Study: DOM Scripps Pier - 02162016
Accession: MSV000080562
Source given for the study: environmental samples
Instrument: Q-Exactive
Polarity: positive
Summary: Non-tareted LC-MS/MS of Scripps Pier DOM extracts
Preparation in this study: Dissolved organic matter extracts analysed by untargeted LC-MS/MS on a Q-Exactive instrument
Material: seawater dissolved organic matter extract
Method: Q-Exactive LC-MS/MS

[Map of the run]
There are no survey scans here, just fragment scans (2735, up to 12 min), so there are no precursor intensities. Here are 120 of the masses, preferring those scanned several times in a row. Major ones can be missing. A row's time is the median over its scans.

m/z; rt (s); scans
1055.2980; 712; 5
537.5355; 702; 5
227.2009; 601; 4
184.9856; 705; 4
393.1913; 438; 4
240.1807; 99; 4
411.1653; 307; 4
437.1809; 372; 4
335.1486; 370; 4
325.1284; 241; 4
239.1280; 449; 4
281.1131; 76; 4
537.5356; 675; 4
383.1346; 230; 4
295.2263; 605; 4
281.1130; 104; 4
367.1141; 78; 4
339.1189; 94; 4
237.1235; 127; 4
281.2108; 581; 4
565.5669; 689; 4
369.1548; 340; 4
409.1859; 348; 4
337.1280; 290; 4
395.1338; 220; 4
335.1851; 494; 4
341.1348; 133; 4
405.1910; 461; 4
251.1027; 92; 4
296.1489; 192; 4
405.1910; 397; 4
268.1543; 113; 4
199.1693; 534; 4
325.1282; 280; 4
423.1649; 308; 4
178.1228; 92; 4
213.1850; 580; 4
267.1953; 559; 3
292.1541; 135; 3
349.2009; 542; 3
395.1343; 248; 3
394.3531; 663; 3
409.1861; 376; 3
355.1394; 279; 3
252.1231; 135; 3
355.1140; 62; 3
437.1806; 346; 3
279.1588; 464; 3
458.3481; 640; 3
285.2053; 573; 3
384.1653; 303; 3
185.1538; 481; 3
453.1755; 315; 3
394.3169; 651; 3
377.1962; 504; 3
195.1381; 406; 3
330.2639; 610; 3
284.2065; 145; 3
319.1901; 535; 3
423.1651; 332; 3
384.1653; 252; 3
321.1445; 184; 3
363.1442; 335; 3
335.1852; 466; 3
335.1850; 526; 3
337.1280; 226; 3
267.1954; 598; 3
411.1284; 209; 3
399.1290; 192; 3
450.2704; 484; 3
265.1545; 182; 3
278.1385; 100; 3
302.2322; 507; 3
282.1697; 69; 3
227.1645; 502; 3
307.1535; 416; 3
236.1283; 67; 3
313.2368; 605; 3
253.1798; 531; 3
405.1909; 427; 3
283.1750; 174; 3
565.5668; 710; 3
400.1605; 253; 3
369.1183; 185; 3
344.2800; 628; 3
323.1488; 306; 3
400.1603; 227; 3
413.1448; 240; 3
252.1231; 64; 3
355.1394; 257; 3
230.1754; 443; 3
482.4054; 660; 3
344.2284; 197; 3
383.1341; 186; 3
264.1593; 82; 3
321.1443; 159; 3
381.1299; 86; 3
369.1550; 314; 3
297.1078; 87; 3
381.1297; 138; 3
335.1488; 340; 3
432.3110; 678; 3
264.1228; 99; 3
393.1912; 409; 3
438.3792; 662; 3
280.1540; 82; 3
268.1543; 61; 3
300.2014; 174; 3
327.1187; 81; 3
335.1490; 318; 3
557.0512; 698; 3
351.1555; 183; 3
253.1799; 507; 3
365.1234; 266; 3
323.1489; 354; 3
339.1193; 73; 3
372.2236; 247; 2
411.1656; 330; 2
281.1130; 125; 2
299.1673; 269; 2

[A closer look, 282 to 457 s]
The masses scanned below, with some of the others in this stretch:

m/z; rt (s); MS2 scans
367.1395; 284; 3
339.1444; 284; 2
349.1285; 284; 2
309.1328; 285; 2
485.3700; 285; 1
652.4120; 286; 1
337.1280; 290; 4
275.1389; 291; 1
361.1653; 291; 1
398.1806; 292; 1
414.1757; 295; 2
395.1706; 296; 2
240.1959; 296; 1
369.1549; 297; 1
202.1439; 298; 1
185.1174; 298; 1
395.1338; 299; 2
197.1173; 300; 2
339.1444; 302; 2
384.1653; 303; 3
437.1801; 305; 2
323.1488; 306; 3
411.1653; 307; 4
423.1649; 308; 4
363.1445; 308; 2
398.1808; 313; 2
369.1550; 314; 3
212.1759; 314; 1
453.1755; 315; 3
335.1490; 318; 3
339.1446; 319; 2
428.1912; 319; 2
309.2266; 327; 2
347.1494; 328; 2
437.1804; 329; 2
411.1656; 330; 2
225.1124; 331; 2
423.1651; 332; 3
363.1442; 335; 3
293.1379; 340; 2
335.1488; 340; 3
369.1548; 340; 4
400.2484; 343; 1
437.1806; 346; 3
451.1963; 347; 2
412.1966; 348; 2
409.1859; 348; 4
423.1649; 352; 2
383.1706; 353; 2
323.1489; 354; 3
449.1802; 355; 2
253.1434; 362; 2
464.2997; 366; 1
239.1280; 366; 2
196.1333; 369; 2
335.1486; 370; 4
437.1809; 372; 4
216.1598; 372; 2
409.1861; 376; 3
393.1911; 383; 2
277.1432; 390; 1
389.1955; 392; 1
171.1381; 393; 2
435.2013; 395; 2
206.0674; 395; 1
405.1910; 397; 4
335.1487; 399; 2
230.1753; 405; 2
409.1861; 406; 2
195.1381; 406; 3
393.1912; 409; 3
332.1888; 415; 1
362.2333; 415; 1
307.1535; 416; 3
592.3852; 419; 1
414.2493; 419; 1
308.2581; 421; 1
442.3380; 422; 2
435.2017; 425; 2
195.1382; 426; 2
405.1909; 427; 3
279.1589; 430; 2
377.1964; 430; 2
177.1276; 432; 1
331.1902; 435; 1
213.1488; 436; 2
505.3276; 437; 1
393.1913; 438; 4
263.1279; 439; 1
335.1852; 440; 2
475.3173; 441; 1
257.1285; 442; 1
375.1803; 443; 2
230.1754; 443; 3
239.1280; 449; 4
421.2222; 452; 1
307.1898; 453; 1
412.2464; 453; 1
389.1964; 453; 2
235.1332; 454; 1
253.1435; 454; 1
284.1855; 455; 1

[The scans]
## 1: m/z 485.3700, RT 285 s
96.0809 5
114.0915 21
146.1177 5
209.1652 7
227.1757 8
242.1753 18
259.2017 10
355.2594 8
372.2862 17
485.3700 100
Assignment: Likely formula C25H48N4O5 ([M+H]+, ion C25H49N4O5+). Likely class: Carboxylic acids and derivatives.
Assigned peaks: 485.3700 C25H49N4O5+ precursor | 372.2862 C19H38N3O4+ | 355.2594 C19H35N2O4+ | 259.2017 C13H27N2O3+ | 242.1753 C13H24NO3+ | 227.1757 C12H23N2O2+ | 209.1652 C12H21N2O+ | 146.1177 C7H16NO2+ | 114.0915 C6H12NO+ | 96.0809 C6H10N+
Ranked candidates for C25H48N4O5 [M+H]+: COC(=O)CCCCCNC(=O)CCCCCNC(=O)CCCCCNC(=O)CCCCCN (in silico), p=21% | not listed, p=79%

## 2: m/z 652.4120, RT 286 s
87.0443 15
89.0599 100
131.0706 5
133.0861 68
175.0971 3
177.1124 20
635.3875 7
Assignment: C28H58O15, [M+NH4]+: HO-PEG14-OH or an isomer (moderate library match). O(CCOCCOCCOCCO)CCOCCOCCOCCOCCOCCOCCOCCOCCOCCO.
Assigned peaks: 635.3875 C28H59O15+ (NH3 lost) | 177.1124 C8H17O4+ | 175.0971 C8H15O4+ | 133.0861 C6H13O3+ | 131.0706 C6H11O3+ | 89.0599 C4H9O2+ | 87.0443 C4H7O2+

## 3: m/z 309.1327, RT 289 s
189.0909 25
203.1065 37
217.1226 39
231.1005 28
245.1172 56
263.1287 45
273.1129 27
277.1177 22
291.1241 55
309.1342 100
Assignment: Likely formula C16H20O6 ([M+H]+, ion C16H21O6+).
Assigned peaks: 309.1342 C16H21O6+ precursor | 291.1241 C16H19O5+ (H2O lost) | 273.1129 C16H17O4+ (2 H2O lost) | 263.1287 C15H19O4+ (CH2O2 lost) | 245.1172 C15H17O3+ (CH2O2 + H2O lost) | 217.1226 C14H17O2+ (C2H4O4 lost) | 203.1065 C13H15O2+ | 189.0909 C12H13O2+

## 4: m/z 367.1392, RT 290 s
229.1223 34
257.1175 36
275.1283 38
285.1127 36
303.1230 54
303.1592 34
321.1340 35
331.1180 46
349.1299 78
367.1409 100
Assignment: The ion is C18H23O8+.
Assigned peaks: 367.1409 C18H23O8+ precursor | 349.1299 C18H21O7+ (H2O lost) | 331.1180 C18H19O6+ (2 H2O lost) | 321.1340 C17H21O6+ (CH2O2 lost) | 303.1230 C17H19O5+ (CH2O2 + H2O lost) | 285.1127 C17H17O4+ | 275.1283 C16H19O4+ (C2H4O4 lost) | 257.1175 C16H17O3+ | 229.1223 C15H17O2+

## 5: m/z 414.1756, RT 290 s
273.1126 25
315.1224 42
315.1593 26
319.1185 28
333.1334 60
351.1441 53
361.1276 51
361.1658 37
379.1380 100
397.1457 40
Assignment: Likely formula C19H24O9 ([M+NH4]+, ion C19H28NO9+).
Assigned peaks: 379.1380 C19H23O8+ (H2O + NH3 lost) | 361.1276 C19H21O7+ (2 H2O + NH3 lost) | 351.1441 C18H23O7+ (CH5NO2 lost) | 333.1334 C18H21O6+ | 319.1185 C17H19O6+ | 315.1224 C18H19O5+ | 273.1126 C16H17O4+

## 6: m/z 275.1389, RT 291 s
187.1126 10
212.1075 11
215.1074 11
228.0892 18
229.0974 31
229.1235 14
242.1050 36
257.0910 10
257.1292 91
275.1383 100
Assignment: Likely formula C15H18N2O3 ([M+H]+, ion C15H19N2O3+).
Assigned peaks: 275.1383 C15H19N2O3+ precursor | 257.1292 C15H17N2O2+ (H2O lost) | 242.1050 C14H14N2O2+• | 229.0974 C13H13N2O2+ (C2H6O lost) | 228.0892 C13H12N2O2+• | 215.1074 C14H15O2+ (CH4N2O lost) | 212.1075 C14H14NO+ (CH5NO2 lost) | 187.1126 C13H15O+ (C2H4N2O2 lost)

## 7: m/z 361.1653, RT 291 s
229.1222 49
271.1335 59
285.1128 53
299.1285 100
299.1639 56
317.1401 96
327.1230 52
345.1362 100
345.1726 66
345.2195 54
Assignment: The ion is C20H25O6+. May be an in-source fragment.
Assigned peaks: 327.1230 C19H19O5+ | 317.1401 C18H21O5+ (C2H4O lost) | 299.1639 C19H23O3+ (CH2O3 lost) | 299.1285 C18H19O4+ (C2H6O2 lost) | 285.1128 C17H17O4+ (C3H8O2 lost) | 271.1335 C17H19O3+ (C3H6O3 lost) | 229.1222 C15H17O2+

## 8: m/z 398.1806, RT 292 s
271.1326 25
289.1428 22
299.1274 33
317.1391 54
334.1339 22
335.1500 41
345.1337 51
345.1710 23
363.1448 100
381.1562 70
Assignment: Likely formula C19H24O8 ([M+NH4]+, ion C19H28NO8+).
Assigned peaks: 381.1562 C19H25O8+ (NH3 lost) | 363.1448 C19H23O7+ (H2O + NH3 lost) | 345.1337 C19H21O6+ (2 H2O + NH3 lost) | 335.1500 C18H23O6+ (CH5NO2 lost) | 317.1391 C18H21O5+ | 299.1274 C18H19O4+ | 289.1428 C17H21O4+ | 271.1326 C17H19O3+

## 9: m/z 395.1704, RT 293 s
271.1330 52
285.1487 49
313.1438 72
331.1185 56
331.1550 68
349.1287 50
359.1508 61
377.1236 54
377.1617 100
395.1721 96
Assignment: Likely formula C20H26O8 ([M+H]+, ion C20H27O8+). Likely class: Prenol lipids.
Assigned peaks: 395.1721 C20H27O8+ precursor | 377.1617 C20H25O7+ (H2O lost) | 359.1508 C20H23O6+ (2 H2O lost) | 349.1287 C18H21O7+ (C2H6O lost) | 331.1550 C19H23O5+ (CH2O2 + H2O lost) | 331.1185 C18H19O6+ | 313.1438 C19H21O4+ | 285.1487 C18H21O3+ | 271.1330 C17H19O3+

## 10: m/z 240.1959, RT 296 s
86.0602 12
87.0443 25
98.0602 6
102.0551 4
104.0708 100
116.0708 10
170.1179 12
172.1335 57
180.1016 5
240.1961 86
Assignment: Likely formula C14H25NO2 ([M+H]+, ion C14H26NO2+).
Assigned peaks: 240.1961 C14H26NO2+ precursor | 172.1335 C9H18NO2+ (C5H8 lost) | 170.1179 C9H16NO2+ (C5H10 lost) | 116.0708 C5H10NO2+ | 104.0708 C4H10NO2+ | 98.0602 C5H8NO+ | 87.0443 C4H7O2+ | 86.0602 C4H8NO+
Ranked candidates for C14H25NO2 [M+H]+: CC(C)=CCN(CC=C(C)C)CCCC(=O)O (in silico), p=11% | not listed, p=89%

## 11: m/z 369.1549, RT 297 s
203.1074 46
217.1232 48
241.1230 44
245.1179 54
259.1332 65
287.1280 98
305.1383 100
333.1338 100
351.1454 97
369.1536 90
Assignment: Likely formula C18H24O8 ([M+H]+, ion C18H25O8+).
Assigned peaks: 369.1536 C18H25O8+ precursor | 351.1454 C18H23O7+ (H2O lost) | 333.1338 C18H21O6+ (2 H2O lost) | 305.1383 C17H21O5+ (CH2O2 + H2O lost) | 287.1280 C17H19O4+ | 259.1332 C16H19O3+ | 245.1179 C15H17O3+ | 241.1230 C16H17O2+ | 217.1232 C14H17O2+ | 203.1074 C13H15O2+

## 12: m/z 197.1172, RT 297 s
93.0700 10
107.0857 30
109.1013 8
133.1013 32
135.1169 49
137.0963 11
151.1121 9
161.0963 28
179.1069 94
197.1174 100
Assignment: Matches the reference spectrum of Loliolide. Formula C11H16O3, ion [M+H]+, structure CC1(C)CC(O)CC2(C)OC(=O)C=C12. Belongs to Organoheterocyclic compounds / Benzofurans.
Assigned peaks: 197.1174 C11H17O3+ precursor | 179.1069 C11H15O2+ (H2O lost) | 161.0963 C11H13O+ (2 H2O lost) | 151.1121 C10H15O+ (CH2O2 lost) | 137.0963 C9H13O+ (C2H4O2 lost) | 135.1169 C10H15+ (CH2O3 lost) | 133.1013 C10H13+ (CH2O2 + H2O lost) | 109.1013 C8H13+ (C3H4O3 lost) | 107.0857 C8H11+ (C3H6O3 lost) | 93.0700 C7H9+

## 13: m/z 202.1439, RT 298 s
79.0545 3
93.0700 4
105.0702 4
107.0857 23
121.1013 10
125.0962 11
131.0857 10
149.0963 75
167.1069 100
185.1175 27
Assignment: Level 3: related to the [M+NH4]+ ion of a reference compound, CC(C)(O)C1CC=C(CCO)C(O)C1, with -CH4 (-16.0313 Da). (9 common, 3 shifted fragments) Formula C10H16O3, [M+NH4]+. The scaffold is a hypothesis.
Assigned peaks: 167.1069 C10H15O2+ (H2O + NH3 lost) | 149.0963 C10H13O+ (2 H2O + NH3 lost) | 131.0857 C10H11+ | 125.0962 C8H13O+ (C2H7NO2 lost) | 121.1013 C9H13+ | 107.0857 C8H11+ | 105.0702 C8H9+ | 93.0700 C7H9+ | 79.0545 C6H7+

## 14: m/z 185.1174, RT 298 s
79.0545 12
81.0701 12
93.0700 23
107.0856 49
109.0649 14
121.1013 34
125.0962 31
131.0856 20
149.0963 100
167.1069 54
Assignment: Comes out with scan 13, and together they fit one molecule, C10H16O3, as [M+NH4]+ there and [M+H]+ here. The ion is then C10H17O3+.
Assigned peaks: 167.1069 C10H15O2+ (H2O lost) | 149.0963 C10H13O+ (2 H2O lost) | 131.0856 C10H11+ (3 H2O lost) | 125.0962 C8H13O+ (C2H4O2 lost) | 121.1013 C9H13+ (CH2O2 + H2O lost) | 109.0649 C7H9O+ (C3H8O2 lost) | 107.0856 C8H11+ (C2H6O3 lost) | 93.0700 C7H9+ (C3H8O3 lost) | 81.0701 C6H9+ | 79.0545 C6H7+

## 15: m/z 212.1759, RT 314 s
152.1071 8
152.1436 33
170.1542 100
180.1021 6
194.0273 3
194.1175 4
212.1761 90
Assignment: Likely formula C11H21N3O ([M+H]+, ion C11H22N3O+).
Assigned peaks: 212.1761 C11H22N3O+ precursor | 170.1542 C10H20NO+ (CH2N2 lost) | 152.1436 C10H18N+ (CH4N2O lost) | 152.1071 C9H14NO+ (C2H8N2 lost)

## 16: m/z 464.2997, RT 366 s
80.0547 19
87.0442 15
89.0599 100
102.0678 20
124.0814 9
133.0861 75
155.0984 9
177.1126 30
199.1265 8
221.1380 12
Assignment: Small ions: 133.0861 C6H13O3+, 89.0599 C4H9O2+, 87.0442 C4H7O2+. Formula candidates: C26H42NO6+, score 0.10. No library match.

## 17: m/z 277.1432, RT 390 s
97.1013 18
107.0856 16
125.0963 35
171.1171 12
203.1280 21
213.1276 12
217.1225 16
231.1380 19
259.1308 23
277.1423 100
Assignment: Best ion formula, uncertain: C16H21O4+.
Assigned peaks: 277.1423 C16H21O4+ precursor | 231.1380 C15H19O2+ (CH2O2 lost) | 217.1225 C14H17O2+ (C2H4O2 lost) | 213.1276 C15H17O+ (CH2O2 + H2O lost) | 171.1171 C13H15+ | 125.0963 C8H13O+ | 107.0856 C8H11+ | 97.1013 C7H13+

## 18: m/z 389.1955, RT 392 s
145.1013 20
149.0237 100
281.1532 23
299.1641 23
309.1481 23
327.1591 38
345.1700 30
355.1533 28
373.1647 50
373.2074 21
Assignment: Likely formula C22H28O6 ([M+H]+, ion C22H29O6+).
Assigned peaks: 373.1647 C21H25O6+ (CH4 lost) | 355.1533 C21H23O5+ | 345.1700 C20H25O5+ (C2H4O lost) | 327.1591 C20H23O4+ (C2H6O2 lost) | 309.1481 C20H21O3+ | 299.1641 C19H23O3+ (C3H6O3 lost) | 281.1532 C19H21O2+ | 149.0237 C8H5O3+ | 145.1013 C11H13+

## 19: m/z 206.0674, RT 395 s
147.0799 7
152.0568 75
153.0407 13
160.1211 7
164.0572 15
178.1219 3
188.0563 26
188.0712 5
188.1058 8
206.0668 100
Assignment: Best ion formula, uncertain: C8H8N5O2+. The call may need more than this one scan.
Assigned peaks: 206.0668 C8H8N5O2+ precursor | 188.0563 C8H6N5O+ (H2O lost) | 164.0572 C6H6N5O+ (C2H2O lost) | 153.0407 C5H5N4O2+ (C3H3N lost) | 152.0568 C5H6N5O+ (C3H2O lost)
Ranked candidates for C8H7N5O2 [M+H]+: N-(6-oxo-1,7-dihydropurin-2-yl)prop-2-enamide, C=CC(=O)Nc1nc2nc[nH]c2c(=O)[nH]1, p=7% | 3-[(6-oxo-1,7-dihydropurin-2-yl)amino]prop-2-enal, O=CC=CNc1nc2nc[nH]c2c(=O)[nH]1, p=3% | not listed, p=90%

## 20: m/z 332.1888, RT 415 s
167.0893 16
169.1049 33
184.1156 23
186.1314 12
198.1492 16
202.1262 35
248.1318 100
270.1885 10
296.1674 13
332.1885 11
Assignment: Likely formula C16H29NO4S ([M+H]+, ion C16H30NO4S+).
Assigned peaks: 332.1885 C16H30NO4S+ precursor | 296.1674 C16H26NO2S+ (2 H2O lost) | 270.1885 C15H28NOS+ (CH2O3 lost) | 248.1318 C11H22NO3S+ (C5H8O lost) | 202.1262 C10H20NOS+ | 198.1492 C11H20NO2+ | 186.1314 C10H20NS+ | 184.1156 C10H18NS+ | 169.1049 C10H17S+ | 167.0893 C10H15S+

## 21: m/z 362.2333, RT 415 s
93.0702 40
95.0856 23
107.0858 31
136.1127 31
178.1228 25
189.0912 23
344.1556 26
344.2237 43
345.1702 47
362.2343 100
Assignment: The ion is C21H32NO4+.
Assigned peaks: 362.2343 C21H32NO4+ precursor | 344.2237 C21H30NO3+ (H2O lost) | 189.0912 C12H13O2+ | 178.1228 C11H16NO+ | 136.1127 C9H14N+ | 107.0858 C8H11+ | 95.0856 C7H11+ | 93.0702 C7H9+

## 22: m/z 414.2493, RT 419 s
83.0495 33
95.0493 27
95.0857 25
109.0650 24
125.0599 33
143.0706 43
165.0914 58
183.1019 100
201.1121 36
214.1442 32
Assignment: Likely formula C21H35NO7 ([M+H]+, ion C21H36NO7+).
Assigned peaks: 214.1442 C11H20NO3+ | 201.1121 C10H17O4+ | 183.1019 C10H15O3+ | 165.0914 C10H13O2+ | 143.0706 C7H11O3+ | 125.0599 C7H9O2+ | 109.0650 C7H9O+ | 95.0857 C7H11+ | 95.0493 C6H7O+ | 83.0495 C5H7O+

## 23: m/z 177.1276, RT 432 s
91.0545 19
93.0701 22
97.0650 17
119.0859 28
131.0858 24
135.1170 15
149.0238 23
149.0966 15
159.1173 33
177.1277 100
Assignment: The ion is C12H17O+.
Assigned peaks: 177.1277 C12H17O+ precursor | 159.1173 C12H15+ (H2O lost) | 149.0966 C10H13O+ (C2H4 lost) | 135.1170 C10H15+ (C2H2O lost) | 131.0858 C10H11+ (C2H6O lost) | 119.0859 C9H11+ (C3H6O lost) | 97.0650 C6H9O+ (C6H8 lost) | 93.0701 C7H9+ (C5H8O lost) | 91.0545 C7H7+ (C5H10O lost)

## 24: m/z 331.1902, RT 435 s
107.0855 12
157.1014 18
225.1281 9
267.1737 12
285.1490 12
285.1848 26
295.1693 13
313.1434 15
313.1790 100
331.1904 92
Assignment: The ion is C20H27O4+.

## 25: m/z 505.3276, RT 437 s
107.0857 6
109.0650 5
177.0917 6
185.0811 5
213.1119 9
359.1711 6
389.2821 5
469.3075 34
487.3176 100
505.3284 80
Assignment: The ion is C28H45N2O6+.
Assigned peaks: 505.3284 C28H45N2O6+ precursor | 487.3176 C28H43N2O5+ (H2O lost) | 469.3075 C28H41N2O4+ (2 H2O lost) | 389.2821 C23H37N2O3+ | 213.1119 C11H17O4+ | 185.0811 C9H13O4+ | 177.0917 C11H13O2+ | 109.0650 C7H9O+ | 107.0857 C8H11+

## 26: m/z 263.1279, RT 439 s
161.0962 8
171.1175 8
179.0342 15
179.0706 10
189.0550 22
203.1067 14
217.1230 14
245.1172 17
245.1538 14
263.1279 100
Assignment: The ion is C15H19O4+.
Assigned peaks: 263.1279 C15H19O4+ precursor | 245.1172 C15H17O3+ (H2O lost) | 217.1230 C14H17O2+ (CH2O2 lost) | 203.1067 C13H15O2+ (C2H4O2 lost) | 189.0550 C11H9O3+ (C4H10O lost) | 179.0706 C10H11O3+ (C5H8O lost) | 179.0342 C9H7O4+ (C6H12 lost) | 171.1175 C13H15+ (C2H4O4 lost) | 161.0962 C11H13O+

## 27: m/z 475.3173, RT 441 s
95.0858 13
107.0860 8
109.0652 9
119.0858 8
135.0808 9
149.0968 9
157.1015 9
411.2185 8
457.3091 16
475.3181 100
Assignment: Best ion formula, uncertain: C27H43N2O5+.
Assigned peaks: 475.3181 C27H43N2O5+ precursor | 157.1015 C12H13+ | 149.0968 C10H13O+ | 135.0808 C9H11O+ | 119.0858 C9H11+ | 109.0652 C7H9O+ | 107.0860 C8H11+ | 95.0858 C7H11+

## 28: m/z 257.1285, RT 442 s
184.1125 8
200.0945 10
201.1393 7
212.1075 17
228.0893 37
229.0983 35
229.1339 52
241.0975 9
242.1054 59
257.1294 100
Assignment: The ion is C15H17N2O2+.
Assigned peaks: 257.1294 C15H17N2O2+ precursor | 242.1054 C14H14N2O2+• | 241.0975 C14H13N2O2+ (CH4 lost) | 229.1339 C14H17N2O+ (CO lost) | 229.0983 C13H13N2O2+ (C2H4 lost) | 228.0893 C13H12N2O2+• | 212.1075 C14H14NO+ (CH3NO lost) | 201.1393 C13H17N2+ (C2O2 lost) | 200.0945 C12H12N2O+• | 184.1125 C13H14N+ (C2H3NO2 lost)

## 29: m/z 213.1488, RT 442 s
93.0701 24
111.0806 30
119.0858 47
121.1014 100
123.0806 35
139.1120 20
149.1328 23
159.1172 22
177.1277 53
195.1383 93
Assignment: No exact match. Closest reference: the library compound, CC(C)(O)C1CC=C(CCO)C(O)C1 ([M+H-H2O]+ 183.1380), shifted by +30.0106 (+CH2O). 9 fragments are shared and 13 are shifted. That gives C12H21O3+. The formula is firmer than the structure.
Assigned peaks: 195.1383 C12H19O2+ (H2O lost) | 177.1277 C12H17O+ (2 H2O lost) | 139.1120 C9H15O+ (C3H6O2 lost) | 123.0806 C8H11O+ (C4H10O2 lost) | 121.1014 C9H13+ (C3H8O3 lost) | 119.0858 C9H11+ | 111.0806 C7H11O+ | 93.0701 C7H9+

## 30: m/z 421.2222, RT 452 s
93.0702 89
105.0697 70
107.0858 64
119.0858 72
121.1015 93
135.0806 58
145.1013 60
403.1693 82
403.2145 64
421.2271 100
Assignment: Best ion formula, uncertain: C23H33O7+.
Assigned peaks: 421.2271 C23H33O7+ precursor | 145.1013 C11H13+ | 135.0806 C9H11O+ | 121.1015 C9H13+ | 119.0858 C9H11+ | 107.0858 C8H11+ | 105.0697 C8H9+ | 93.0702 C7H9+

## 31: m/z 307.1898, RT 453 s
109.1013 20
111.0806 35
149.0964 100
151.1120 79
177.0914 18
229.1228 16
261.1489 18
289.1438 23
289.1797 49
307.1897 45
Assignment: The ion is C18H27O4+.
Assigned peaks: 307.1897 C18H27O4+ precursor | 289.1797 C18H25O3+ (H2O lost) | 261.1489 C16H21O3+ (C2H6O lost) | 229.1228 C15H17O2+ | 177.0914 C11H13O2+ | 151.1120 C10H15O+ | 149.0964 C10H13O+ | 111.0806 C7H11O+ | 109.1013 C8H13+

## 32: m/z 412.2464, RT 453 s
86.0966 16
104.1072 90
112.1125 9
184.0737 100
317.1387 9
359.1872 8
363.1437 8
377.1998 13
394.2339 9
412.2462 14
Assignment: Lipid: LPC 10:0 (C18H38NO7P, [M+H]+).
Assigned peaks: 412.2462 C18H39NO7P+ precursor | 184.0737 C5H15NO4P+ | 112.1125 C7H14N+ | 104.1072 C5H14NO+ | 86.0966 C5H12N+

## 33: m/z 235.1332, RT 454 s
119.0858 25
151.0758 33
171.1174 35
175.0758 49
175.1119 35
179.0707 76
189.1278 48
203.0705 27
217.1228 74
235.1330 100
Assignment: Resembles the [M+H]+ spectrum of Terrecyclic Acid (C=C1C(=O)CC2C3CCC(C(=O)O)C12CC3(C)C, m/z 249.1485); the precursor differs by -CH2. (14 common, 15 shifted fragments) Ion C14H19O3+, neutral C14H18O3. The link is tentative.
Assigned peaks: 235.1330 C14H19O3+ precursor | 217.1228 C14H17O2+ (H2O lost) | 189.1278 C13H17O+ (CH2O2 lost) | 179.0707 C10H11O3+ (C4H8 lost) | 175.1119 C12H15O+ (C2H4O2 lost) | 175.0758 C11H11O2+ (C3H8O lost) | 171.1174 C13H15+ (CH2O2 + H2O lost) | 151.0758 C9H11O2+ (C5H8O lost) | 119.0858 C9H11+

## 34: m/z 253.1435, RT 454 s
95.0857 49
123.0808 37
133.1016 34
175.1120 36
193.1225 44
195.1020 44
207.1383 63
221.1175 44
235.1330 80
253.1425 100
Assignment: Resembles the [M+H-H2O]+ spectrum of artemisinin (CC1CCC2C(C)C(=O)OC3OC4(C)CCC1C32OO4, m/z 265.1434); the precursor differs by -C. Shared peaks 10, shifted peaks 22. Ion formula C14H21O4+. The scaffold is a hypothesis.
Assigned peaks: 253.1425 C14H21O4+ precursor | 235.1330 C14H19O3+ (H2O lost) | 207.1383 C13H19O2+ (CH2O2 lost) | 195.1020 C11H15O3+ (C3H6O lost) | 193.1225 C12H17O2+ (C2H4O2 lost) | 175.1120 C12H15O+ (C2H6O3 lost) | 133.1016 C10H13+ | 123.0808 C8H11O+ | 95.0857 C7H11+

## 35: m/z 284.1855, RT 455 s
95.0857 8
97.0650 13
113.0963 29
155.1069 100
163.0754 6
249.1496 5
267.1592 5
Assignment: The ion is C15H26NO4+.
Assigned peaks: 267.1592 C15H23O4+ (NH3 lost) | 249.1496 C15H21O3+ (H2O + NH3 lost) | 155.1069 C9H15O2+ | 113.0963 C7H13O+ | 97.0650 C6H9O+ | 95.0857 C7H11+

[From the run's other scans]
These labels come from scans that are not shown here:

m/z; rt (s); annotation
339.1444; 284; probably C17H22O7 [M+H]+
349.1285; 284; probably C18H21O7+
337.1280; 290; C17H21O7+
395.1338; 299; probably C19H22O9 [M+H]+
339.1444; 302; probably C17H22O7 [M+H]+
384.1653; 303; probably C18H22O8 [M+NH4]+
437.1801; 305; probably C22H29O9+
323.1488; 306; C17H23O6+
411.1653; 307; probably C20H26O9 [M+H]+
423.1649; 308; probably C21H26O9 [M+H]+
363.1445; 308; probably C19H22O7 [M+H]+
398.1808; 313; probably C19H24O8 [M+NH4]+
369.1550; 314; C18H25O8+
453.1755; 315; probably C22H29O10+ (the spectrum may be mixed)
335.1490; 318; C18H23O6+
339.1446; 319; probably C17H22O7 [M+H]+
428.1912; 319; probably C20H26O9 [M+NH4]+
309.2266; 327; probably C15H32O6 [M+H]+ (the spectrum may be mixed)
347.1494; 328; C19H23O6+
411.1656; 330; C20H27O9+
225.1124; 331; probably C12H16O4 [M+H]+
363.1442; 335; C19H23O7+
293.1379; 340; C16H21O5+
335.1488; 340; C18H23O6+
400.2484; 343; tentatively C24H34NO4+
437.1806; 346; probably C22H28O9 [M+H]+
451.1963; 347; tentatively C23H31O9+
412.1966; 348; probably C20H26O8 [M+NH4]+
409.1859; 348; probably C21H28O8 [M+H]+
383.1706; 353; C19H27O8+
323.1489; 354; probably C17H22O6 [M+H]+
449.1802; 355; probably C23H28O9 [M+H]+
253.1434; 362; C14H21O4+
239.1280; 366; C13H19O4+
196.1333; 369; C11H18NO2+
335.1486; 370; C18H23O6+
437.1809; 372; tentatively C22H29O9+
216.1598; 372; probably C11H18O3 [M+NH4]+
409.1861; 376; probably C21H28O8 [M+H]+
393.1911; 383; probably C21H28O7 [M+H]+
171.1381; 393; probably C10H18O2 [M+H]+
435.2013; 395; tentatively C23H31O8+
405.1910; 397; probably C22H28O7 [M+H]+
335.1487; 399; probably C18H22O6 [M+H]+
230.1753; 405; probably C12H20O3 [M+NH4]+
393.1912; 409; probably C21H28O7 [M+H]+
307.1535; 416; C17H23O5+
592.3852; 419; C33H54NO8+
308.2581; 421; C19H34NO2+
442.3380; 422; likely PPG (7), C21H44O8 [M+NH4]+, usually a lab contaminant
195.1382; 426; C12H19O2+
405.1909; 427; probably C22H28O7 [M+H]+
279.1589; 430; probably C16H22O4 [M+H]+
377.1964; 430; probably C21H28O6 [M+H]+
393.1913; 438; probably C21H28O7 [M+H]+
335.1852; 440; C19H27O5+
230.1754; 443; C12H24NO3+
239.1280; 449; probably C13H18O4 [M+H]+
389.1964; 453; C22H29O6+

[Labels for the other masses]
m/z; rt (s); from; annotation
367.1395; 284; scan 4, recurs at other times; C18H23O8+ (perhaps background, or a peak's tail)
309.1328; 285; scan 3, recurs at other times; probably C16H20O6 [M+H]+ (perhaps background, or a peak's tail)
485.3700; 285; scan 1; probably C25H48N4O5 [M+H]+
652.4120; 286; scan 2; tentatively HO-PEG14-OH or an isomer, C28H58O15 [M+NH4]+, usually a lab contaminant
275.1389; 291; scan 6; probably C15H18N2O3 [M+H]+
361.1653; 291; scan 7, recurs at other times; probably C20H25O6+ (perhaps background, or a peak's tail)
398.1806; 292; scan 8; probably C19H24O8 [M+NH4]+
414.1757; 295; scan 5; probably C19H24O9 [M+NH4]+
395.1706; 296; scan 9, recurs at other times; probably C20H26O8 [M+H]+ (perhaps background, or a peak's tail)
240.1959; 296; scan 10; probably C14H25NO2 [M+H]+
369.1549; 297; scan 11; probably C18H24O8 [M+H]+
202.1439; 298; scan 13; probably C10H16O3 [M+NH4]+
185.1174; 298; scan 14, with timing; probably [M+H]+ of the molecule that gives 202.1439 (C10H16O3)
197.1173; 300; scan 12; putatively Loliolide, C11H16O3 [M+H]+
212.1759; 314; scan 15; probably C11H21N3O [M+H]+
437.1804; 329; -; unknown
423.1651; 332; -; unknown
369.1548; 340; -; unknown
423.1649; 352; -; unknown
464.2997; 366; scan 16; unknown
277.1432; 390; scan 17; tentatively C16H21O4+
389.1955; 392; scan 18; probably C22H28O6 [M+H]+
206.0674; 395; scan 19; tentatively C8H8N5O2+
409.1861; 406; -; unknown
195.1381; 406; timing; probably [M+H-H2O]+ of the molecule that gives 230.1753 (C12H20O3)
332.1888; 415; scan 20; probably C16H29NO4S [M+H]+
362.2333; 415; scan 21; C21H32NO4+
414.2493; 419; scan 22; probably C21H35NO7 [M+H]+
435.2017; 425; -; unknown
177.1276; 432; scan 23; C12H17O+
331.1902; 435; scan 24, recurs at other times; probably C20H27O4+ (perhaps background, or a peak's tail)
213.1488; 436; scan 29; C12H21O3+
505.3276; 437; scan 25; C28H45N2O6+
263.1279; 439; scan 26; C15H19O4+
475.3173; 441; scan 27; tentatively C27H43N2O5+
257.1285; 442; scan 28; C15H17N2O2+
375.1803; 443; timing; probably [M+H-H2O]+ of the molecule that gives 393.1913 (C21H28O7)
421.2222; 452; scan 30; tentatively C23H33O7+
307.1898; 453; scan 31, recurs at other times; C18H27O4+ (perhaps background, or a peak's tail)
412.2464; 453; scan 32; LPC 10:0, C18H38NO7P [M+H]+
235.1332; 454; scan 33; probably C14H18O3 [M+H]+
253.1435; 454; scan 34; C14H21O4+
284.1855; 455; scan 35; C15H26NO4+

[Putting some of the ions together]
- At 298 s, 2 masses probably come from one molecule, C10H16O3: 202.1439 [M+NH4]+ and 185.1174 [M+H]+.
- At 405 s, 2 masses probably come from one molecule, C12H20O3: 230.1753 [M+NH4]+ and 195.1381 [M+H-H2O]+.
- At 438 s, 2 masses probably come from one molecule, C21H28O7: 393.1913 [M+H]+ and 375.1803 [M+H-H2O]+.